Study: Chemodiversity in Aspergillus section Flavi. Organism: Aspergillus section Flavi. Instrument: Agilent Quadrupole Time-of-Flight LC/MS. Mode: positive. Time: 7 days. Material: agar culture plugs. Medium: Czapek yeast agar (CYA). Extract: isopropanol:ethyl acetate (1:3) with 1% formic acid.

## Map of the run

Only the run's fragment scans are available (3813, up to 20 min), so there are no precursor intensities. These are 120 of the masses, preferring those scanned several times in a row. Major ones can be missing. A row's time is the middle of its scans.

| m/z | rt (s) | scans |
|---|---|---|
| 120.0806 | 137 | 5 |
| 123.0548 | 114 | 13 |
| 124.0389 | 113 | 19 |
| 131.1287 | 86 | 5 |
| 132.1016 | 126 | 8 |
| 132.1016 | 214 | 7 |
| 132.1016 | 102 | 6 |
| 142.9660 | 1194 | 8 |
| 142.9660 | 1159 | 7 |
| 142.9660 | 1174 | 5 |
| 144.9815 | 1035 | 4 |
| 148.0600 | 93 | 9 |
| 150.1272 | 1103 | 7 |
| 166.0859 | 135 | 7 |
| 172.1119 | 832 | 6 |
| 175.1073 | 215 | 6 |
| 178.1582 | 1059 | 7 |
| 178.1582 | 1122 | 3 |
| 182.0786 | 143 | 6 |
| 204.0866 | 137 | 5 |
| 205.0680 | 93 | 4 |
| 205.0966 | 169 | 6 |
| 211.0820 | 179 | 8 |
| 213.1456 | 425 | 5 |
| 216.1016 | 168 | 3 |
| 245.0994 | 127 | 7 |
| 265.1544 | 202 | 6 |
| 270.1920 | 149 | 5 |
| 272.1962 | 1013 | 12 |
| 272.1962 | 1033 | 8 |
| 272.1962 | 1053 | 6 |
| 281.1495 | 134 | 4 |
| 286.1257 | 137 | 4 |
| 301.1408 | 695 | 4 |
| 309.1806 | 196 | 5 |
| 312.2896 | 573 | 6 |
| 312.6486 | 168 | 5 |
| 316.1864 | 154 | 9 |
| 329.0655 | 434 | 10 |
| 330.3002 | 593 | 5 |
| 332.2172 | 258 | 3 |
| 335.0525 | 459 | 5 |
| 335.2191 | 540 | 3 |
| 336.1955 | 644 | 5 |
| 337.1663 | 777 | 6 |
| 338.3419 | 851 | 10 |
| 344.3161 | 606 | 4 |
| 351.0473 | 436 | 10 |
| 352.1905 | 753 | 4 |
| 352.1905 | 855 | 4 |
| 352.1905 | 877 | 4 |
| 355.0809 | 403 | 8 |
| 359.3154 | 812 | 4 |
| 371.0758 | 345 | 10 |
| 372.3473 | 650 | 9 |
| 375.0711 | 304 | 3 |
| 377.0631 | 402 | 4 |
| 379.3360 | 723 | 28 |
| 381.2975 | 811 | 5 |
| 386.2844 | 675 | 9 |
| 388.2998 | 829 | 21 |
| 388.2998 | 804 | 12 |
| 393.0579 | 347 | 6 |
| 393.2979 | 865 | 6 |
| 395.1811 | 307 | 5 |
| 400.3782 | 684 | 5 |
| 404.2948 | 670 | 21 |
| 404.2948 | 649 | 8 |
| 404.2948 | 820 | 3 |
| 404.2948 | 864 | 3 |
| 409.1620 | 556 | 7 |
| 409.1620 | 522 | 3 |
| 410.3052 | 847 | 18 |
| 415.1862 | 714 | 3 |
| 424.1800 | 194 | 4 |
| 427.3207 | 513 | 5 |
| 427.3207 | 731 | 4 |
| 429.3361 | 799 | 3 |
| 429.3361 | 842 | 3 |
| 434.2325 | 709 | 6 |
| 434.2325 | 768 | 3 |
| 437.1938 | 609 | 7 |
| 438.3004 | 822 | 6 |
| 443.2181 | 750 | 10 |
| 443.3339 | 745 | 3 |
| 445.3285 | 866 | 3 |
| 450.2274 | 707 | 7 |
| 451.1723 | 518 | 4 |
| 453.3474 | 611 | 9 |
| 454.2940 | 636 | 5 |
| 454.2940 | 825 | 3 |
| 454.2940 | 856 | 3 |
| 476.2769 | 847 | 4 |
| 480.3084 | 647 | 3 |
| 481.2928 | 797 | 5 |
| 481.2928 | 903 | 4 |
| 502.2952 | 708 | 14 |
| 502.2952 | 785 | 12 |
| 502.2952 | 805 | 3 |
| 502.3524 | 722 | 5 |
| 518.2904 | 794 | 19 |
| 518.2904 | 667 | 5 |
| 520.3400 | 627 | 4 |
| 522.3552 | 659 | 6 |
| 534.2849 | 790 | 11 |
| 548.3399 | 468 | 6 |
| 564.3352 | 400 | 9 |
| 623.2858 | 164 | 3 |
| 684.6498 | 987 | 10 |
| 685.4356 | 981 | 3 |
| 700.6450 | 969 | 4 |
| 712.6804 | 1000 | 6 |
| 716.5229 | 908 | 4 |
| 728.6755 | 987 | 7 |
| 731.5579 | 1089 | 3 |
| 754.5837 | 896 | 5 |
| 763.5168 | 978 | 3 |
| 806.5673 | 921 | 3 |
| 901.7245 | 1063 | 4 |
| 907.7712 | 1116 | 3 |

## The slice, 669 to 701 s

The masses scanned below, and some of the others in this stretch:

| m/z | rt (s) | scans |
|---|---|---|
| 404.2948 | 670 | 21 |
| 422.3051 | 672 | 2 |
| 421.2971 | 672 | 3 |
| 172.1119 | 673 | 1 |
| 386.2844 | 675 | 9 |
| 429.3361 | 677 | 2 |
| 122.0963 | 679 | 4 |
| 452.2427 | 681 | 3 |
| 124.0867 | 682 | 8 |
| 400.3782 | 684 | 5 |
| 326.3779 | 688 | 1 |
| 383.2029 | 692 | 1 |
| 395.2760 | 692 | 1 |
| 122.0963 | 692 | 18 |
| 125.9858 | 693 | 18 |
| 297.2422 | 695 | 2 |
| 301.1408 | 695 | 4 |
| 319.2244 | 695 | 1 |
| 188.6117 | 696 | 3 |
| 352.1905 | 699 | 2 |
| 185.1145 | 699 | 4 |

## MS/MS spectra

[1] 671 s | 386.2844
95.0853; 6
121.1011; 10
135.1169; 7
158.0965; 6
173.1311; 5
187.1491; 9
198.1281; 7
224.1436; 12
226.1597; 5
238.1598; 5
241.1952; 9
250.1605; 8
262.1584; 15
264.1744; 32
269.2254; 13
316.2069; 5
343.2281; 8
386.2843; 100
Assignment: Ion C28H36N+, likely [M+H]+ of C28H35N; structure open.
Peak assignments: m/z 386.2843 C28H36N+ (precursor); m/z 316.2069 C23H26N+; m/z 269.2254 C20H29+; m/z 264.1744 C19H22N+; m/z 262.1584 C19H20N+; m/z 241.1952 C18H25+; m/z 238.1598 C17H20N+; m/z 226.1597 C16H20N+; m/z 224.1436 C16H18N+; m/z 198.1281 C14H16N+; m/z 187.1491 C14H19+; m/z 173.1311 C13H17+; m/z 158.0965 C11H12N+; m/z 135.1169 C10H15+; m/z 121.1011 C9H13+; m/z 95.0853 C7H11+

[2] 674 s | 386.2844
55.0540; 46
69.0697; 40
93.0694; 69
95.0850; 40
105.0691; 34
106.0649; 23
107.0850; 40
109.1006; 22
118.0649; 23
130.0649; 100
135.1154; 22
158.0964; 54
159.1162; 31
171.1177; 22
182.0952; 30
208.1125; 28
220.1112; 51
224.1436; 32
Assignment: The ion is C28H36N+. This ion alone may not settle the call.
Peak assignments: m/z 224.1436 C16H18N+; m/z 220.1112 C16H14N+; m/z 208.1125 C15H14N+; m/z 182.0952 C13H12N+; m/z 171.1177 C13H15+; m/z 159.1162 C12H15+; m/z 158.0964 C11H12N+; m/z 135.1154 C10H15+; m/z 130.0649 C9H8N+; m/z 118.0649 C8H8N+; m/z 109.1006 C8H13+; m/z 107.0850 C8H11+; m/z 106.0649 C7H8N+; m/z 105.0691 C8H9+; m/z 95.0850 C7H11+; m/z 93.0694 C7H9+; m/z 69.0697 C5H9+; m/z 55.0540 C4H7+

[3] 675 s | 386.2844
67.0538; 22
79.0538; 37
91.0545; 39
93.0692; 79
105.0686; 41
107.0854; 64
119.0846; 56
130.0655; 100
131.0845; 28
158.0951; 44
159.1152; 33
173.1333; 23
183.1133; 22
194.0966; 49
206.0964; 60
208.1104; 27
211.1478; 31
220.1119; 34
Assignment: The ion is C28H36N+. This ion alone may not settle the call.
Peak assignments: m/z 220.1119 C16H14N+; m/z 211.1478 C16H19+; m/z 208.1104 C15H14N+; m/z 206.0964 C15H12N+; m/z 194.0966 C14H12N+; m/z 173.1333 C13H17+; m/z 159.1152 C12H15+; m/z 158.0951 C11H12N+; m/z 131.0845 C10H11+; m/z 130.0655 C9H8N+; m/z 119.0846 C9H11+; m/z 107.0854 C8H11+; m/z 105.0686 C8H9+; m/z 93.0692 C7H9+; m/z 91.0545 C7H7+; m/z 79.0538 C6H7+; m/z 67.0538 C5H7+

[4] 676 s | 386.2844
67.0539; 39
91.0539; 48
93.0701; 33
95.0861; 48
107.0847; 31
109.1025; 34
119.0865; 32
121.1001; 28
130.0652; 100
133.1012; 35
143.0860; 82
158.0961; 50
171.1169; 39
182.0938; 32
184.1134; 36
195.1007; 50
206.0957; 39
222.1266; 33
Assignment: The ion is C28H36N+. This ion alone may not settle the call.
Peak assignments: m/z 222.1266 C16H16N+; m/z 206.0957 C15H12N+; m/z 171.1169 C13H15+; m/z 158.0961 C11H12N+; m/z 143.0860 C11H11+; m/z 133.1012 C10H13+; m/z 130.0652 C9H8N+; m/z 121.1001 C9H13+; m/z 119.0865 C9H11+; m/z 107.0847 C8H11+; m/z 95.0861 C7H11+; m/z 93.0701 C7H9+; m/z 91.0539 C7H7+; m/z 67.0539 C5H7+

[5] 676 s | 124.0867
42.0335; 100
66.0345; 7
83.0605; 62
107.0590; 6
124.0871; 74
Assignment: The ion is C6H10N3+.
Peak assignments: m/z 124.0871 C6H10N3+ (precursor); m/z 107.0590 C6H7N2+; m/z 83.0605 C4H7N2+; m/z 66.0345 C4H4N+; m/z 42.0335 C2H4N+

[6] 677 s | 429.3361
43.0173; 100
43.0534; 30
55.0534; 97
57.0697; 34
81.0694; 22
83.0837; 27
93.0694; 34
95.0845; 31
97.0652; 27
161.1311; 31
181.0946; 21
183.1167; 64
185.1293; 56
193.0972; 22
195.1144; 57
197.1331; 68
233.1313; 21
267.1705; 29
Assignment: Best ion formula, uncertain: C28H45O3+.
Peak assignments: m/z 233.1313 C18H17+; m/z 197.1331 C15H17+; m/z 183.1167 C14H15+; m/z 161.1311 C12H17+; m/z 97.0652 C6H9O+; m/z 95.0845 C7H11+; m/z 93.0694 C7H9+; m/z 81.0694 C6H9+; m/z 57.0697 C4H9+; m/z 55.0534 C4H7+; m/z 43.0534 C3H7+; m/z 43.0173 C2H3O+

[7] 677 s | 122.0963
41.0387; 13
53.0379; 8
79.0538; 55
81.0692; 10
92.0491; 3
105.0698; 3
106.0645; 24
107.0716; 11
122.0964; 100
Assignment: Ion C8H12N+, likely [M+H]+ of C8H11N; structure open.
Peak assignments: m/z 122.0964 C8H12N+ (precursor); m/z 106.0645 C7H8N+; m/z 105.0698 C8H9+; m/z 92.0491 C6H6N+; m/z 81.0692 C6H9+; m/z 79.0538 C6H7+; m/z 53.0379 C4H5+; m/z 41.0387 C3H5+
Chance of each structure for C8H11N [M+H]+: 2,4,6-Trimethylpyridine, Cc1cc(C)nc(C)c1: 48%; 2,3,6-trimethylpyridine, Cc1ccc(C)c(C)n1: 6%; something else: 46%

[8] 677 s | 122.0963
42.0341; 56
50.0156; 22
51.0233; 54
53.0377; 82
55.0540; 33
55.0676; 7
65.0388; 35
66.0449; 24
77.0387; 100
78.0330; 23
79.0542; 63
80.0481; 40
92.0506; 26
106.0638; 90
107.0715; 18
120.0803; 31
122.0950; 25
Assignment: The ion is C8H12N+.
Peak assignments: m/z 122.0950 C8H12N+ (precursor); m/z 106.0638 C7H8N+; m/z 92.0506 C6H6N+; m/z 80.0481 C5H6N+; m/z 79.0542 C6H7+; m/z 78.0330 C5H4N+; m/z 77.0387 C6H5+; m/z 65.0388 C5H5+; m/z 55.0540 C4H7+; m/z 53.0377 C4H5+; m/z 51.0233 C4H3+; m/z 42.0341 C2H4N+

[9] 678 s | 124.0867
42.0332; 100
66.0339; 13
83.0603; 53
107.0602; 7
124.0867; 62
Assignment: The ion is C6H10N3+.
Peak assignments: m/z 124.0867 C6H10N3+ (precursor); m/z 107.0602 C6H7N2+; m/z 83.0603 C4H7N2+; m/z 66.0339 C4H4N+; m/z 42.0332 C2H4N+

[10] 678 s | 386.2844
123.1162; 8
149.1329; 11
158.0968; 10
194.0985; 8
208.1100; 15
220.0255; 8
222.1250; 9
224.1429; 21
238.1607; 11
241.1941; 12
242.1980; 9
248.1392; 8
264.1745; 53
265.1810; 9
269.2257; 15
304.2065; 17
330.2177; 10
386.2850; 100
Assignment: The ion is C28H36N+. This ion alone may not settle the call.
Peak assignments: m/z 386.2850 C28H36N+ (precursor); m/z 304.2065 C22H26N+; m/z 269.2257 C20H29+; m/z 264.1745 C19H22N+; m/z 241.1941 C18H25+; m/z 224.1429 C16H18N+; m/z 208.1100 C15H14N+; m/z 158.0968 C11H12N+; m/z 149.1329 C11H17+; m/z 123.1162 C9H15+

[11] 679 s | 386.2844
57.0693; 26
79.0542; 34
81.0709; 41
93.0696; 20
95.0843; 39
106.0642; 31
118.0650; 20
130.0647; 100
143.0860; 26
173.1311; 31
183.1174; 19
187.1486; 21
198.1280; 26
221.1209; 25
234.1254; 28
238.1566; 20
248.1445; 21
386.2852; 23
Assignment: The ion is C28H36N+. This ion alone may not settle the call.
Peak assignments: m/z 386.2852 C28H36N+ (precursor); m/z 248.1445 C18H18N+; m/z 238.1566 C17H20N+; m/z 234.1254 C17H16N+; m/z 198.1280 C14H16N+; m/z 187.1486 C14H19+; m/z 183.1174 C14H15+; m/z 173.1311 C13H17+; m/z 143.0860 C11H11+; m/z 130.0647 C9H8N+; m/z 118.0650 C8H8N+; m/z 106.0642 C7H8N+; m/z 95.0843 C7H11+; m/z 93.0696 C7H9+; m/z 81.0709 C6H9+; m/z 79.0542 C6H7+; m/z 57.0693 C4H9+

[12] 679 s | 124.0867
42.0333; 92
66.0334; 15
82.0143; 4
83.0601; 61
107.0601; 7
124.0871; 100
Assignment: The ion is C6H10N3+.
Peak assignments: m/z 124.0871 C6H10N3+ (precursor); m/z 107.0601 C6H7N2+; m/z 83.0601 C4H7N2+; m/z 66.0334 C4H4N+; m/z 42.0333 C2H4N+

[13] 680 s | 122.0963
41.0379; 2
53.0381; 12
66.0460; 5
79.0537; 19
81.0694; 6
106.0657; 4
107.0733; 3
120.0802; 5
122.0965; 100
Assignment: The ion is C8H12N+.
Peak assignments: m/z 122.0965 C8H12N+ (precursor); m/z 106.0657 C7H8N+; m/z 81.0694 C6H9+; m/z 79.0537 C6H7+; m/z 53.0381 C4H5+; m/z 41.0379 C3H5+

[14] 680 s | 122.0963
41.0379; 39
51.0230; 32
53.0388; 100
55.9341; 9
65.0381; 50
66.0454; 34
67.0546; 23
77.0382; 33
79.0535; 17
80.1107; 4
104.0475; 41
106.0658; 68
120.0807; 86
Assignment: The ion is C8H12N+.
Peak assignments: m/z 106.0658 C7H8N+; m/z 79.0535 C6H7+; m/z 77.0382 C6H5+; m/z 67.0546 C5H7+; m/z 65.0381 C5H5+; m/z 53.0388 C4H5+; m/z 51.0230 C4H3+; m/z 41.0379 C3H5+

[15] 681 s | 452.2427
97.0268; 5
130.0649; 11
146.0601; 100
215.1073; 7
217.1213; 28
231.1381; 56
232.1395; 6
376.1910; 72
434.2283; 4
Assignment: The ion is C27H34NO5+.
Peak assignments: m/z 434.2283 C27H32NO4+; m/z 376.1910 C24H26NO3+; m/z 231.1381 C15H19O2+; m/z 217.1213 C14H17O2+; m/z 215.1073 C14H15O2+; m/z 146.0601 C9H8NO+; m/z 130.0649 C9H8N+

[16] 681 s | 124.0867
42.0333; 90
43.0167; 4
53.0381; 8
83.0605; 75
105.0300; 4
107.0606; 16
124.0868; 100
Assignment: The ion is C6H10N3+.
Peak assignments: m/z 124.0868 C6H10N3+ (precursor); m/z 107.0606 C6H7N2+; m/z 83.0605 C4H7N2+; m/z 53.0381 C4H5+; m/z 42.0333 C2H4N+

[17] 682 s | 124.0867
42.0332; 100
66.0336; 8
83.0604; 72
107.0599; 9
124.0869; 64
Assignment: The ion is C6H10N3+.
Peak assignments: m/z 124.0869 C6H10N3+ (precursor); m/z 107.0599 C6H7N2+; m/z 83.0604 C4H7N2+; m/z 66.0336 C4H4N+; m/z 42.0332 C2H4N+

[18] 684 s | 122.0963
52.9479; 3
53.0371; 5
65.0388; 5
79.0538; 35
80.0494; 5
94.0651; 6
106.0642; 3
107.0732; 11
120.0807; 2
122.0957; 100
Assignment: Ion C8H12N+, likely [M+H]+ of C8H11N; structure open. Class: Pyridines and derivatives.
Peak assignments: m/z 122.0957 C8H12N+ (precursor); m/z 106.0642 C7H8N+; m/z 94.0651 C6H8N+; m/z 80.0494 C5H6N+; m/z 79.0538 C6H7+; m/z 65.0388 C5H5+; m/z 53.0371 C4H5+
Chance of each structure for C8H11N [M+H]+: 2,4,6-Trimethylpyridine, Cc1cc(C)nc(C)c1: 30%; 2,3,6-trimethylpyridine, Cc1ccc(C)c(C)n1: 6%; something else: 64%

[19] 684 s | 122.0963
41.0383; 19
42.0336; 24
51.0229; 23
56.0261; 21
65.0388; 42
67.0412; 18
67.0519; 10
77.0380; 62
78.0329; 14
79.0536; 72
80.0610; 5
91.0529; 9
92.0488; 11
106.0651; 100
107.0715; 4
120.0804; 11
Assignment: Ion C8H12N+, likely [M+H]+ of C8H11N; structure open. Class: Pyridines and derivatives.
Peak assignments: m/z 106.0651 C7H8N+; m/z 92.0488 C6H6N+; m/z 91.0529 C7H7+; m/z 79.0536 C6H7+; m/z 78.0329 C5H4N+; m/z 77.0380 C6H5+; m/z 65.0388 C5H5+; m/z 51.0229 C4H3+; m/z 42.0336 C2H4N+; m/z 41.0383 C3H5+
Chance of each structure for C8H11N [M+H]+: 2,4,6-Trimethylpyridine, Cc1cc(C)nc(C)c1: 28%; 2,3,6-trimethylpyridine, Cc1ccc(C)c(C)n1: 6%; 2,3,5-Trimethylpyridine, Cc1cnc(C)c(C)c1: 4%; something else: 62%

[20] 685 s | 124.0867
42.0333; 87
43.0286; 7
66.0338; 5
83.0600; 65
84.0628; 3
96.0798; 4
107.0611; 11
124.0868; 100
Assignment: The ion is C6H10N3+.
Peak assignments: m/z 124.0868 C6H10N3+ (precursor); m/z 107.0611 C6H7N2+; m/z 83.0600 C4H7N2+; m/z 66.0338 C4H4N+; m/z 42.0333 C2H4N+

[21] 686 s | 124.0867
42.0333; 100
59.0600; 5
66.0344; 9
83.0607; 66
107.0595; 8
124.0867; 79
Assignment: The ion is C6H10N3+.
Peak assignments: m/z 124.0867 C6H10N3+ (precursor); m/z 107.0595 C6H7N2+; m/z 83.0607 C4H7N2+; m/z 66.0344 C4H4N+; m/z 59.0600 C2H7N2+; m/z 42.0333 C2H4N+

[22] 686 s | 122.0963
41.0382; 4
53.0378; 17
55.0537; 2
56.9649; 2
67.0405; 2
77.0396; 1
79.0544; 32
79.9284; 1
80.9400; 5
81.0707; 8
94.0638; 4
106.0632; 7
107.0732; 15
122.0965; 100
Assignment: The ion is C8H12N+. Class: Pyridines and derivatives.
Peak assignments: m/z 122.0965 C8H12N+ (precursor); m/z 94.0638 C6H8N+; m/z 81.0707 C6H9+; m/z 79.0544 C6H7+; m/z 77.0396 C6H5+; m/z 55.0537 C4H7+; m/z 53.0378 C4H5+; m/z 41.0382 C3H5+

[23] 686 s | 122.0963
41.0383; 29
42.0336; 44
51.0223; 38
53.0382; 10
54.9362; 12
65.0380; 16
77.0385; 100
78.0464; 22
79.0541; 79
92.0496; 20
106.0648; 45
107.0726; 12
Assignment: Ion C8H12N+, likely [M+H]+ of C8H11N; structure open.
Peak assignments: m/z 106.0648 C7H8N+; m/z 92.0496 C6H6N+; m/z 79.0541 C6H7+; m/z 77.0385 C6H5+; m/z 65.0380 C5H5+; m/z 53.0382 C4H5+; m/z 51.0223 C4H3+; m/z 42.0336 C2H4N+; m/z 41.0383 C3H5+
Chance of each structure for C8H11N [M+H]+: 2,4,6-Trimethylpyridine, Cc1cc(C)nc(C)c1: 28%; 2,3,6-trimethylpyridine, Cc1ccc(C)c(C)n1: 6%; 2,3,5-Trimethylpyridine, Cc1cnc(C)c(C)c1: 4%; something else: 62%

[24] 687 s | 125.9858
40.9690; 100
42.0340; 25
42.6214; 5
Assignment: Likely inorganic or metal-containing ion. This scan alone may not settle the call.

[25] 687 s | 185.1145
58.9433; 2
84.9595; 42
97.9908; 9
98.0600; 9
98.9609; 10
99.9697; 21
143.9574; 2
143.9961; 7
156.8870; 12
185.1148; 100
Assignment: Likely inorganic or metal-containing ion.

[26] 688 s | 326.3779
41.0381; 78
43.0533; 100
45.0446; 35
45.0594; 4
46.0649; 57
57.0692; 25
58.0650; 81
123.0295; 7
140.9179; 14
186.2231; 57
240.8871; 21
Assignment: Tentatively Didecyl-dimethylammonium, CCCCCCCCCC[N+](C)(C)CCCCCCCCCC or a related isomer (C22H48N, [M]+). Class: Organonitrogen compounds.
Peak assignments: m/z 58.0650 C3H8N+; m/z 57.0692 C4H9+; m/z 46.0649 C2H8N+; m/z 43.0533 C3H7+; m/z 41.0381 C3H5+

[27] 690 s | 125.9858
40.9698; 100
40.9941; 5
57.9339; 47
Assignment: Likely inorganic or metal-containing ion. This scan alone may not settle the call.

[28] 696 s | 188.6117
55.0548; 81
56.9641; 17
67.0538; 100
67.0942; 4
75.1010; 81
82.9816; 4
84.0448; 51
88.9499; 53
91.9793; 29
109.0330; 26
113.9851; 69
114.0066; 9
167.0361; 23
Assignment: Unassigned.

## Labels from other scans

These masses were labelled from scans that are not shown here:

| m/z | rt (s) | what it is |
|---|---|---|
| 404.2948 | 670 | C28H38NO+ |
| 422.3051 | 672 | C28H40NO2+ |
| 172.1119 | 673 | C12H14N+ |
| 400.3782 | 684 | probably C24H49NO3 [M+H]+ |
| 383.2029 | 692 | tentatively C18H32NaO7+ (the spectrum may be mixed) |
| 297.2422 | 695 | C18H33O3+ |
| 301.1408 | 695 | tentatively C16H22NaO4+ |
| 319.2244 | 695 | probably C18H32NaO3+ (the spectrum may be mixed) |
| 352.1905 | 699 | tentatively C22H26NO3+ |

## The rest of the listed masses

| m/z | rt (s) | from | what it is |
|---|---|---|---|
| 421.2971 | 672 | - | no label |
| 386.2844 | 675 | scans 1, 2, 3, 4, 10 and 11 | probably C28H35N [M+H]+ |
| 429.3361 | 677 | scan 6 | tentatively C28H45O3+ |
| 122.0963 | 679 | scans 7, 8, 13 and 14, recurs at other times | probably C8H11N [M+H]+ (perhaps background, or a peak's tail) |
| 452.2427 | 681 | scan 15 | C27H34NO5+ |
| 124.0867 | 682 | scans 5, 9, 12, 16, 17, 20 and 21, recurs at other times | C6H10N3+ (perhaps background, or a peak's tail) |
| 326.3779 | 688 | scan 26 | tentatively Didecyl-dimethylammonium or an isomer, C22H48N [M]+, usually a lab contaminant |
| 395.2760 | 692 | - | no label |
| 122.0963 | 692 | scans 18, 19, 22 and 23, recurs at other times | probably C8H11N [M+H]+ (perhaps background, or a peak's tail) |
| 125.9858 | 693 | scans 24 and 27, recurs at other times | probably an inorganic or metal-containing ion (perhaps background, or a peak's tail) |
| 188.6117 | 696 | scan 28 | no label |
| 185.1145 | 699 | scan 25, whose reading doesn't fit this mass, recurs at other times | no label (perhaps background, or a peak's tail) |